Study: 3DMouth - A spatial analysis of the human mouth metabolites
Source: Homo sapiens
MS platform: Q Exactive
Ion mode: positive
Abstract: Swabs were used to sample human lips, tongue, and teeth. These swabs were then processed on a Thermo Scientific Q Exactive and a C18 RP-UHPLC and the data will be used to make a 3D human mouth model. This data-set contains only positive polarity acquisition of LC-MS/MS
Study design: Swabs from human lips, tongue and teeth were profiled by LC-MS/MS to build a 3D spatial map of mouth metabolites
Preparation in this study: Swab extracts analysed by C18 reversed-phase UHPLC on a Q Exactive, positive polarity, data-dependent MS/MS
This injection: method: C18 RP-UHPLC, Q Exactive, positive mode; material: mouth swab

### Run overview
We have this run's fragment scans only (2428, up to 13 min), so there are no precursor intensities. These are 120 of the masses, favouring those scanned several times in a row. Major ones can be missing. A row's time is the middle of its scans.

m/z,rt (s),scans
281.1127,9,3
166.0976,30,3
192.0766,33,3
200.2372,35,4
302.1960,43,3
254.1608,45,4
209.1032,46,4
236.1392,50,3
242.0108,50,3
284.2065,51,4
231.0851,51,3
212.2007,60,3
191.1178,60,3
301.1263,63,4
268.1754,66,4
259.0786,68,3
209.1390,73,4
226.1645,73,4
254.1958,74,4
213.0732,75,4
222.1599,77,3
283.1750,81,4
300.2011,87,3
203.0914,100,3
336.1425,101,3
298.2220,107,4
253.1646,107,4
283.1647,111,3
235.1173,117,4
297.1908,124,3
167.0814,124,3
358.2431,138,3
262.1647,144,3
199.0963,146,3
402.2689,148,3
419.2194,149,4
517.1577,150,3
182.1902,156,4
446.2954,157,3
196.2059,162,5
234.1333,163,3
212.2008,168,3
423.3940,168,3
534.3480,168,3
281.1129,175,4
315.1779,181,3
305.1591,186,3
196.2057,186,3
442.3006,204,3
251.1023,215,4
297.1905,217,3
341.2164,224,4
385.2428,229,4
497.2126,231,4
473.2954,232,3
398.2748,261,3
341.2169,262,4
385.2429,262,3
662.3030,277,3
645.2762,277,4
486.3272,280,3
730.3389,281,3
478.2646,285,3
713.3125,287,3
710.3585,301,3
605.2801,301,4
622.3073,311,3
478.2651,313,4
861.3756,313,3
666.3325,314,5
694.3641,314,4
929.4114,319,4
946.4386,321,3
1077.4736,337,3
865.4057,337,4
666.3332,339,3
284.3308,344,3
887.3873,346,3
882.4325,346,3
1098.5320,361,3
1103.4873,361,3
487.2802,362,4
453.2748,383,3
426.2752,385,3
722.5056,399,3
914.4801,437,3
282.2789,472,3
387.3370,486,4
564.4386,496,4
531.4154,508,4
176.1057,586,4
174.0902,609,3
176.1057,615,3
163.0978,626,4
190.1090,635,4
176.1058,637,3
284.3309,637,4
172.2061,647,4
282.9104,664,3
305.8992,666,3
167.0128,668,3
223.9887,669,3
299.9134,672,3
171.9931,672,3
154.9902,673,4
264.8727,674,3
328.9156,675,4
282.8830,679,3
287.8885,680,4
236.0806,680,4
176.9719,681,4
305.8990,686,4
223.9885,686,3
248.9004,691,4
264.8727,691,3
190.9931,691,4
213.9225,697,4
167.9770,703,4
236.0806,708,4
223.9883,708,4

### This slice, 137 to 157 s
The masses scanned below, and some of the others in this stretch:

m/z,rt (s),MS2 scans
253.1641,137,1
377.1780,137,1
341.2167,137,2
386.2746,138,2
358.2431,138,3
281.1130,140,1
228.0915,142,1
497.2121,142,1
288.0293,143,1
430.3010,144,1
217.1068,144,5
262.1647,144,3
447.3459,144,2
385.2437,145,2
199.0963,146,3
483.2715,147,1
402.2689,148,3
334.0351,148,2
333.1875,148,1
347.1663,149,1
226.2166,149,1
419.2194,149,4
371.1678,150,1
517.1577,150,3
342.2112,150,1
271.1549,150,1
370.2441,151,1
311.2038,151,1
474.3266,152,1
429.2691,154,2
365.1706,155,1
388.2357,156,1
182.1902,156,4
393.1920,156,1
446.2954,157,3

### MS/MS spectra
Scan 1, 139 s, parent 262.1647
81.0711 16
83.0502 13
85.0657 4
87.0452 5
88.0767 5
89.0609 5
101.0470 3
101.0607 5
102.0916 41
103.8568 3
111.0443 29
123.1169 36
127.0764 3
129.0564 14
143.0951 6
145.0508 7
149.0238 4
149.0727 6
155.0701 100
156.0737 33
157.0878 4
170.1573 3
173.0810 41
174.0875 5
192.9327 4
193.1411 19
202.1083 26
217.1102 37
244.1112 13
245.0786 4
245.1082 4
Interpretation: Ion C12H24NO5+, likely [M+H]+ of C12H23NO5; structure open. This scan alone may not settle the call.
Peak formulas, by exact mass:
- 217.1102 C10H17O5+ (loss of C2H7N)
- 202.1083 C9H16NO4+ (loss of C3H8O)
- 173.0810 C8H13O4+ (loss of C4H11NO)
- 145.0508 C6H9O4+ (loss of C6H15NO)
- 129.0564 C6H9O3+ (loss of C6H15NO2)
- 123.1169 C9H15+ (loss of C3H9NO5)
- 111.0443 C6H7O2+
- 102.0916 C5H12NO+ (loss of C7H12O4)
- 101.0607 C5H9O2+ (loss of C7H15NO3)
- 89.0609 C4H9O2+ (loss of C8H15NO3)
- 88.0767 C4H10NO+ (loss of C8H14O4)
- 87.0452 C4H7O2+ (loss of C8H17NO3)
- 83.0502 C5H7O+ (loss of C7H17NO4)
- 81.0711 C6H9+ (loss of C6H15NO5)

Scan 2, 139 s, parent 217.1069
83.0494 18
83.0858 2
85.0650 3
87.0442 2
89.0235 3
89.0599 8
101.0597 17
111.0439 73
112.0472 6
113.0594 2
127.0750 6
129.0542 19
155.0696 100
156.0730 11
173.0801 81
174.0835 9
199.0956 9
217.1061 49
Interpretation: Composition C10H17O5+; not identified further.
Peak formulas, by exact mass:
- 217.1061 C10H17O5+ (precursor)
- 199.0956 C10H15O4+ (loss of H2O)
- 173.0801 C8H13O4+ (loss of C2H4O)
- 129.0542 C6H9O3+ (loss of C4H8O2)
- 127.0750 C7H11O2+ (loss of C3H6O3)
- 111.0439 C6H7O2+ (loss of C4H10O3)
- 101.0597 C5H9O2+ (loss of C5H8O3)
- 89.0599 C4H9O2+ (loss of C6H8O3)
- 83.0494 C5H7O+ (loss of C5H10O4)

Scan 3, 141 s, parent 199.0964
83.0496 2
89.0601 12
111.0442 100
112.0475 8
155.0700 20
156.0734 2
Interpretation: Composition C10H15O4+; not identified further.
Peak formulas, by exact mass:
- 111.0442 C6H7O2+ (loss of C4H8O2)
- 89.0601 C4H9O2+ (loss of C6H6O2)

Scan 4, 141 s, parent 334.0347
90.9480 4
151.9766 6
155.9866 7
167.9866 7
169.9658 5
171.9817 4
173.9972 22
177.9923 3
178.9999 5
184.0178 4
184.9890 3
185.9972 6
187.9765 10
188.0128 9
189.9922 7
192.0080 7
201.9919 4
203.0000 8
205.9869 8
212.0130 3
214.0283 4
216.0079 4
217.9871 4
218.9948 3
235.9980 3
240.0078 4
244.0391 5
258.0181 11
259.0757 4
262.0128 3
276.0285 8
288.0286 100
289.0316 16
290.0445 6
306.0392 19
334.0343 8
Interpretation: Probably not a sample metabolite as such: iron adduct ion, FeC11H18O8+.

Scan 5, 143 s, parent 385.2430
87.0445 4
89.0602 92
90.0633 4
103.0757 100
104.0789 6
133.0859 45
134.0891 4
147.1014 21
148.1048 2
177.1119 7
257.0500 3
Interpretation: Composition C17H37O9+; not identified further.
Peak formulas, by exact mass:
- 177.1119 C8H17O4+
- 147.1014 C7H15O3+
- 103.0757 C5H11O2+
- 89.0602 C4H9O2+
- 87.0445 C4H7O2+

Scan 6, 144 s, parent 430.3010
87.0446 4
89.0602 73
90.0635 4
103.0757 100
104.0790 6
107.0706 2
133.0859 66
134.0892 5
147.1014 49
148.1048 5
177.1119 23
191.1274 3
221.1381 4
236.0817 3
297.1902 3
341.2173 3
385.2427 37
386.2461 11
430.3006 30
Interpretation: Losses from the precursor: C2H7N to 385.2427. Small ions: 89.0602 C4H9O2+.

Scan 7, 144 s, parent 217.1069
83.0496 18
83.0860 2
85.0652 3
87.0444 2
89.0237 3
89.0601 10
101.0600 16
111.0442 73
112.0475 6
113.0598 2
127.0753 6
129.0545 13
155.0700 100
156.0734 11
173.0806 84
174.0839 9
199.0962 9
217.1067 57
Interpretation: Composition C10H17O5+; not identified further.
Peak formulas, by exact mass:
- 217.1067 C10H17O5+ (precursor)
- 199.0962 C10H15O4+ (loss of H2O)
- 173.0806 C8H13O4+ (loss of C2H4O)
- 129.0545 C6H9O3+ (loss of C4H8O2)
- 127.0753 C7H11O2+ (loss of C3H6O3)
- 111.0442 C6H7O2+ (loss of C4H10O3)
- 101.0600 C5H9O2+ (loss of C5H8O3)
- 89.0601 C4H9O2+ (loss of C6H8O3)
- 83.0496 C5H7O+ (loss of C5H10O4)

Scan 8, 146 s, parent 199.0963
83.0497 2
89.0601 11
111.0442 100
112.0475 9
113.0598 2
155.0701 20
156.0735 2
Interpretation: Composition C10H15O4+; not identified further.
Peak formulas, by exact mass:
- 111.0442 C6H7O2+ (loss of C4H8O2)
- 89.0601 C4H9O2+ (loss of C6H6O2)

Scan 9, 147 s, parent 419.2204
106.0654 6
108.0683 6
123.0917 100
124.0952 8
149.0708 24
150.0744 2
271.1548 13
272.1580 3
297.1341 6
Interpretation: Tentatively Cc1ccc(NC(=O)NC(C)c2ccccn2)cc1NC(=O)NC(C)c1ccccn1 or a related isomer (C23H26N6O2, [M+H]+). Likely class: Benzene and substituted derivatives.
Peak formulas, by exact mass:
- 297.1341 C16H17N4O2+ (loss of C7H10N2)
- 271.1548 C15H19N4O+ (loss of C8H8N2O)
- 149.0708 C8H9N2O+
- 123.0917 C7H11N2+
- 106.0654 C7H8N+

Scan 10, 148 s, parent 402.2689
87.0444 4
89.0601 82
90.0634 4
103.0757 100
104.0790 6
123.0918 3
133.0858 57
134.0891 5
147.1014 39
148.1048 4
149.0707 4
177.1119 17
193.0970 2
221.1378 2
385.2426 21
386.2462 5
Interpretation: Likely COCCOCCOCCOCCOCCOCCOCCOCCO (C17H36O9, [M+NH4]+). Likely class: Organooxygen compounds.
Peak formulas, by exact mass:
- 385.2426 C17H37O9+ (loss of NH3)
- 177.1119 C8H17O4+
- 147.1014 C7H15O3+ (piece *CCOCCOCCOC)
- 103.0757 C5H11O2+ (piece *CCOCCOC)
- 89.0601 C4H9O2+
Possible structures for C17H36O9 [M+NH4]+ (probability):
- COCCOCCOCCOCCOCCOCCOCCOCCO: 0.77
- other: 0.23

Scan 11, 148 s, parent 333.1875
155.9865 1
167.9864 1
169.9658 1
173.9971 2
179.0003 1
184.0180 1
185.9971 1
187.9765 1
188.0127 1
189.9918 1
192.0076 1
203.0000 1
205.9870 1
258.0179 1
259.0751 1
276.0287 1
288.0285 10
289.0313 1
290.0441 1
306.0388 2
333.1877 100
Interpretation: Tentative composition C14H30NaO7+. Another ion of the same compound would help confirm this.

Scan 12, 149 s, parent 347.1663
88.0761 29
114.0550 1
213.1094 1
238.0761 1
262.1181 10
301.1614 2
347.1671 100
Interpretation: Tentative composition C14H28NaO8+. Another ion of the same compound would help confirm this.

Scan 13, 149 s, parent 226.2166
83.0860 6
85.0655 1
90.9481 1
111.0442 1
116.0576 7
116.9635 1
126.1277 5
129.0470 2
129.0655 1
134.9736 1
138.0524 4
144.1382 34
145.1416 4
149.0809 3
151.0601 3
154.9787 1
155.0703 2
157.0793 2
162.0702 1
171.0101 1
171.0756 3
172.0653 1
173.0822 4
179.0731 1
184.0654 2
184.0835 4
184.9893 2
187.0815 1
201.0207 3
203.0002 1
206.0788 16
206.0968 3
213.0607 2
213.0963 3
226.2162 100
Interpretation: Ion C14H28NO+, likely [M+H]+ of C14H27NO; structure open.
Peak formulas, by exact mass:
- 226.2162 C14H28NO+ (precursor)
- 144.1382 C8H18NO+ (loss of C6H10)
- 126.1277 C8H16N+ (loss of C6H12O)
- 83.0860 C6H11+ (loss of C8H17NO)
Possible structures for C14H27NO [M+H]+ (probability):
- 2-(dicyclohexylamino)ethanol, OCCN(C1CCCCC1)C1CCCCC1: 0.27
- N-cyclohexyloctanamide, CCCCCCCC(=O)NC1CCCCC1: 0.05
- other: 0.68

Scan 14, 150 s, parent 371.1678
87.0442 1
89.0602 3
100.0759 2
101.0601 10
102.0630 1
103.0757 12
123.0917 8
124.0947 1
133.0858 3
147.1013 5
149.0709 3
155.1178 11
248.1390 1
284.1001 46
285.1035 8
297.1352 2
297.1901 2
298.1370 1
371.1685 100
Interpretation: Tentative composition C18H27O8+. Another ion of the same compound would help confirm this.

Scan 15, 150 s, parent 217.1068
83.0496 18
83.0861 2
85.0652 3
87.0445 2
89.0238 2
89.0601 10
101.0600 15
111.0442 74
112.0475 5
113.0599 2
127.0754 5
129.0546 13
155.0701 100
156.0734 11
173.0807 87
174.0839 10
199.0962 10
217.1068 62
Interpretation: Composition C10H17O5+; not identified further.
Peak formulas, by exact mass:
- 217.1068 C10H17O5+ (precursor)
- 199.0962 C10H15O4+ (loss of H2O)
- 173.0807 C8H13O4+ (loss of C2H4O)
- 129.0546 C6H9O3+ (loss of C4H8O2)
- 127.0754 C7H11O2+ (loss of C3H6O3)
- 111.0442 C6H7O2+ (loss of C4H10O3)
- 101.0600 C5H9O2+ (loss of C5H8O3)
- 89.0601 C4H9O2+ (loss of C6H8O3)
- 83.0496 C5H7O+ (loss of C5H10O4)

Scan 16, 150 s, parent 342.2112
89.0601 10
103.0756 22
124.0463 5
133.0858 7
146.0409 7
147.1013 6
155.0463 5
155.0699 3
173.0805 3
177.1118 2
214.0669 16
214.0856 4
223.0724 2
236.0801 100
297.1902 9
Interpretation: Tentative composition C14H32NO8+. This scan alone may not settle the call. Much of the strong signal is not assigned to this ion.

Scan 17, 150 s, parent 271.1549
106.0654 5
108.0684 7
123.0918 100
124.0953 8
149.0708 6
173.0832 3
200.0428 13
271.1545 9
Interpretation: Ion C15H19N4O+, likely [M+H]+ of C15H18N4O; structure open.
Peak formulas, by exact mass:
- 271.1545 C15H19N4O+ (precursor)
- 149.0708 C8H9N2O+ (loss of C7H10N2)
- 123.0918 C7H11N2+ (loss of C8H8N2O)
- 106.0654 C7H8N+ (loss of C8H11N3O)
Possible structures for C15H18N4O [M+H]+ (probability):
- 1,3-bis(5-amino-2-methylphenyl)urea, Cc1ccc(N)cc1NC(=O)Nc1cc(N)ccc1C: 0.18
- 1,3-bis(3-amino-4-methylphenyl)urea, Cc1ccc(NC(=O)Nc2ccc(C)c(N)c2)cc1N: 0.18
- 1,3-bis(3-amino-2-methylphenyl)urea, Cc1c(N)cccc1NC(=O)Nc1cccc(N)c1C: 0.06
- 1-(3-amino-4-methylphenyl)-3-(5-amino-2-methylphenyl)urea, Cc1ccc(NC(=O)Nc2cc(N)ccc2C)cc1N: 0.04
- other: 0.54

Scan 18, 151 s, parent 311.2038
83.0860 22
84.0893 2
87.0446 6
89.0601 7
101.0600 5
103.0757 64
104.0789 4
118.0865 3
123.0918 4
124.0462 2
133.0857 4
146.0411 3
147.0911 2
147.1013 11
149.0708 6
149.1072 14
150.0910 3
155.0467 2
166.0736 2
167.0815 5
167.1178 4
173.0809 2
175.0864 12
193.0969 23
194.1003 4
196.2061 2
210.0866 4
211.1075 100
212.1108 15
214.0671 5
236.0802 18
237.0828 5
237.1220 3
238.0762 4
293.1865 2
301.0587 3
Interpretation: Small ions: 89.0601 C4H9O2+, 87.0446 C4H7O2+, 83.0860 C6H11+.

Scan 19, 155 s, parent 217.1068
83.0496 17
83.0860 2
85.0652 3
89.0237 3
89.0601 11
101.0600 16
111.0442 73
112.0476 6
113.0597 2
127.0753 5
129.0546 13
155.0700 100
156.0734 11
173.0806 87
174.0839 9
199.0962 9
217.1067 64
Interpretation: Composition C10H17O5+; not identified further. Possibly formed in the source.
Peak formulas, by exact mass:
- 217.1067 C10H17O5+ (precursor)
- 199.0962 C10H15O4+ (loss of H2O)
- 173.0806 C8H13O4+ (loss of C2H4O)
- 129.0546 C6H9O3+ (loss of C4H8O2)
- 127.0753 C7H11O2+ (loss of C3H6O3)
- 111.0442 C6H7O2+ (loss of C4H10O3)
- 101.0600 C5H9O2+ (loss of C5H8O3)
- 89.0601 C4H9O2+ (loss of C6H8O3)
- 83.0496 C5H7O+ (loss of C5H10O4)

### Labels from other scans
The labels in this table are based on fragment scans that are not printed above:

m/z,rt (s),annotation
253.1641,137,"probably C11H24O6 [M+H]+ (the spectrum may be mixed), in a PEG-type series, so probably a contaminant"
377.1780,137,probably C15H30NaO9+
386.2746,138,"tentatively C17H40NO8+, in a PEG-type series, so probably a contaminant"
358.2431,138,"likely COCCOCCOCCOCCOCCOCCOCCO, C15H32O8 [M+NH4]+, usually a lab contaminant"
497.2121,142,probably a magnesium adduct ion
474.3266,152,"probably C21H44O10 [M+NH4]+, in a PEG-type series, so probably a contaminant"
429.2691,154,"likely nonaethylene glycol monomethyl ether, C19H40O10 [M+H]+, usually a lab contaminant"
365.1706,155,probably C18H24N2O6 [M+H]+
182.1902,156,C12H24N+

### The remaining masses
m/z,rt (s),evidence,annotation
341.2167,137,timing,"probably [M+H]+ of the molecule that gives 358.2431 (likely COCCOCCOCCOCCOCCOCCOCCO), usually a lab contaminant"
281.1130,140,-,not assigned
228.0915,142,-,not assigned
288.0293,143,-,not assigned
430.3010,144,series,"likely a PEG-type polymer or detergent, one of a series with steps of C2H4O"
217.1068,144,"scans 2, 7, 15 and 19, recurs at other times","C10H17O5+ (perhaps background, or a peak's tail)"
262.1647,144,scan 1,"probably C12H23NO5 [M+H]+, in a PEG-type series, so probably a contaminant"
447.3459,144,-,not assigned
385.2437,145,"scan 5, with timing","probably [M+H]+ of the molecule that gives 402.2689 (likely COCCOCCOCCOCCOCCOCCOCCOCCO), usually a lab contaminant"
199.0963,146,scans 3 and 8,C10H15O4+
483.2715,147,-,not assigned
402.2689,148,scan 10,"likely COCCOCCOCCOCCOCCOCCOCCOCCO, C17H36O9 [M+NH4]+, usually a lab contaminant"
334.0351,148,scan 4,probably an iron adduct ion
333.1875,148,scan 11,tentatively C14H30NaO7+
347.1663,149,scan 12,tentatively C14H28NaO8+
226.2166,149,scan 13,probably C14H27NO [M+H]+
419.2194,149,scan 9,"tentatively Cc1ccc(NC(=O)NC(C)c2ccccn2)cc1NC(=O)NC(C)c1ccccn1 or an isomer, C23H26N6O2 [M+H]+"
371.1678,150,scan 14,tentatively C18H27O8+
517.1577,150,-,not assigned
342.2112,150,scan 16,"tentatively C14H32NO8+ (the spectrum may be mixed), in a PEG-type series, so probably a contaminant"
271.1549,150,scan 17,probably C15H18N4O [M+H]+
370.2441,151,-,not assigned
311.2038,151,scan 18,not assigned
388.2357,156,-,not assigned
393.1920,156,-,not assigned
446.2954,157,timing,"probably [M+NH4]+ of the molecule that gives 429.2691 (likely nonaethylene glycol monomethyl ether), usually a lab contaminant"

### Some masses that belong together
- At 138 s, 2 masses probably come from one molecule, likely COCCOCCOCCOCCOCCOCCOCCO (C15H32O8), usually a lab contaminant: 358.2431 [M+NH4]+ and 341.2167 [M+H]+.
- At 148 s, 2 masses probably come from one molecule, likely COCCOCCOCCOCCOCCOCCOCCOCCO (C17H36O9), usually a lab contaminant: 402.2689 [M+NH4]+ and 385.2437 [M+H]+.
- At 154 s, 2 masses probably come from one molecule, likely nonaethylene glycol monomethyl ether (C19H40O10), usually a lab contaminant: 429.2691 [M+H]+ and 446.2954 [M+NH4]+.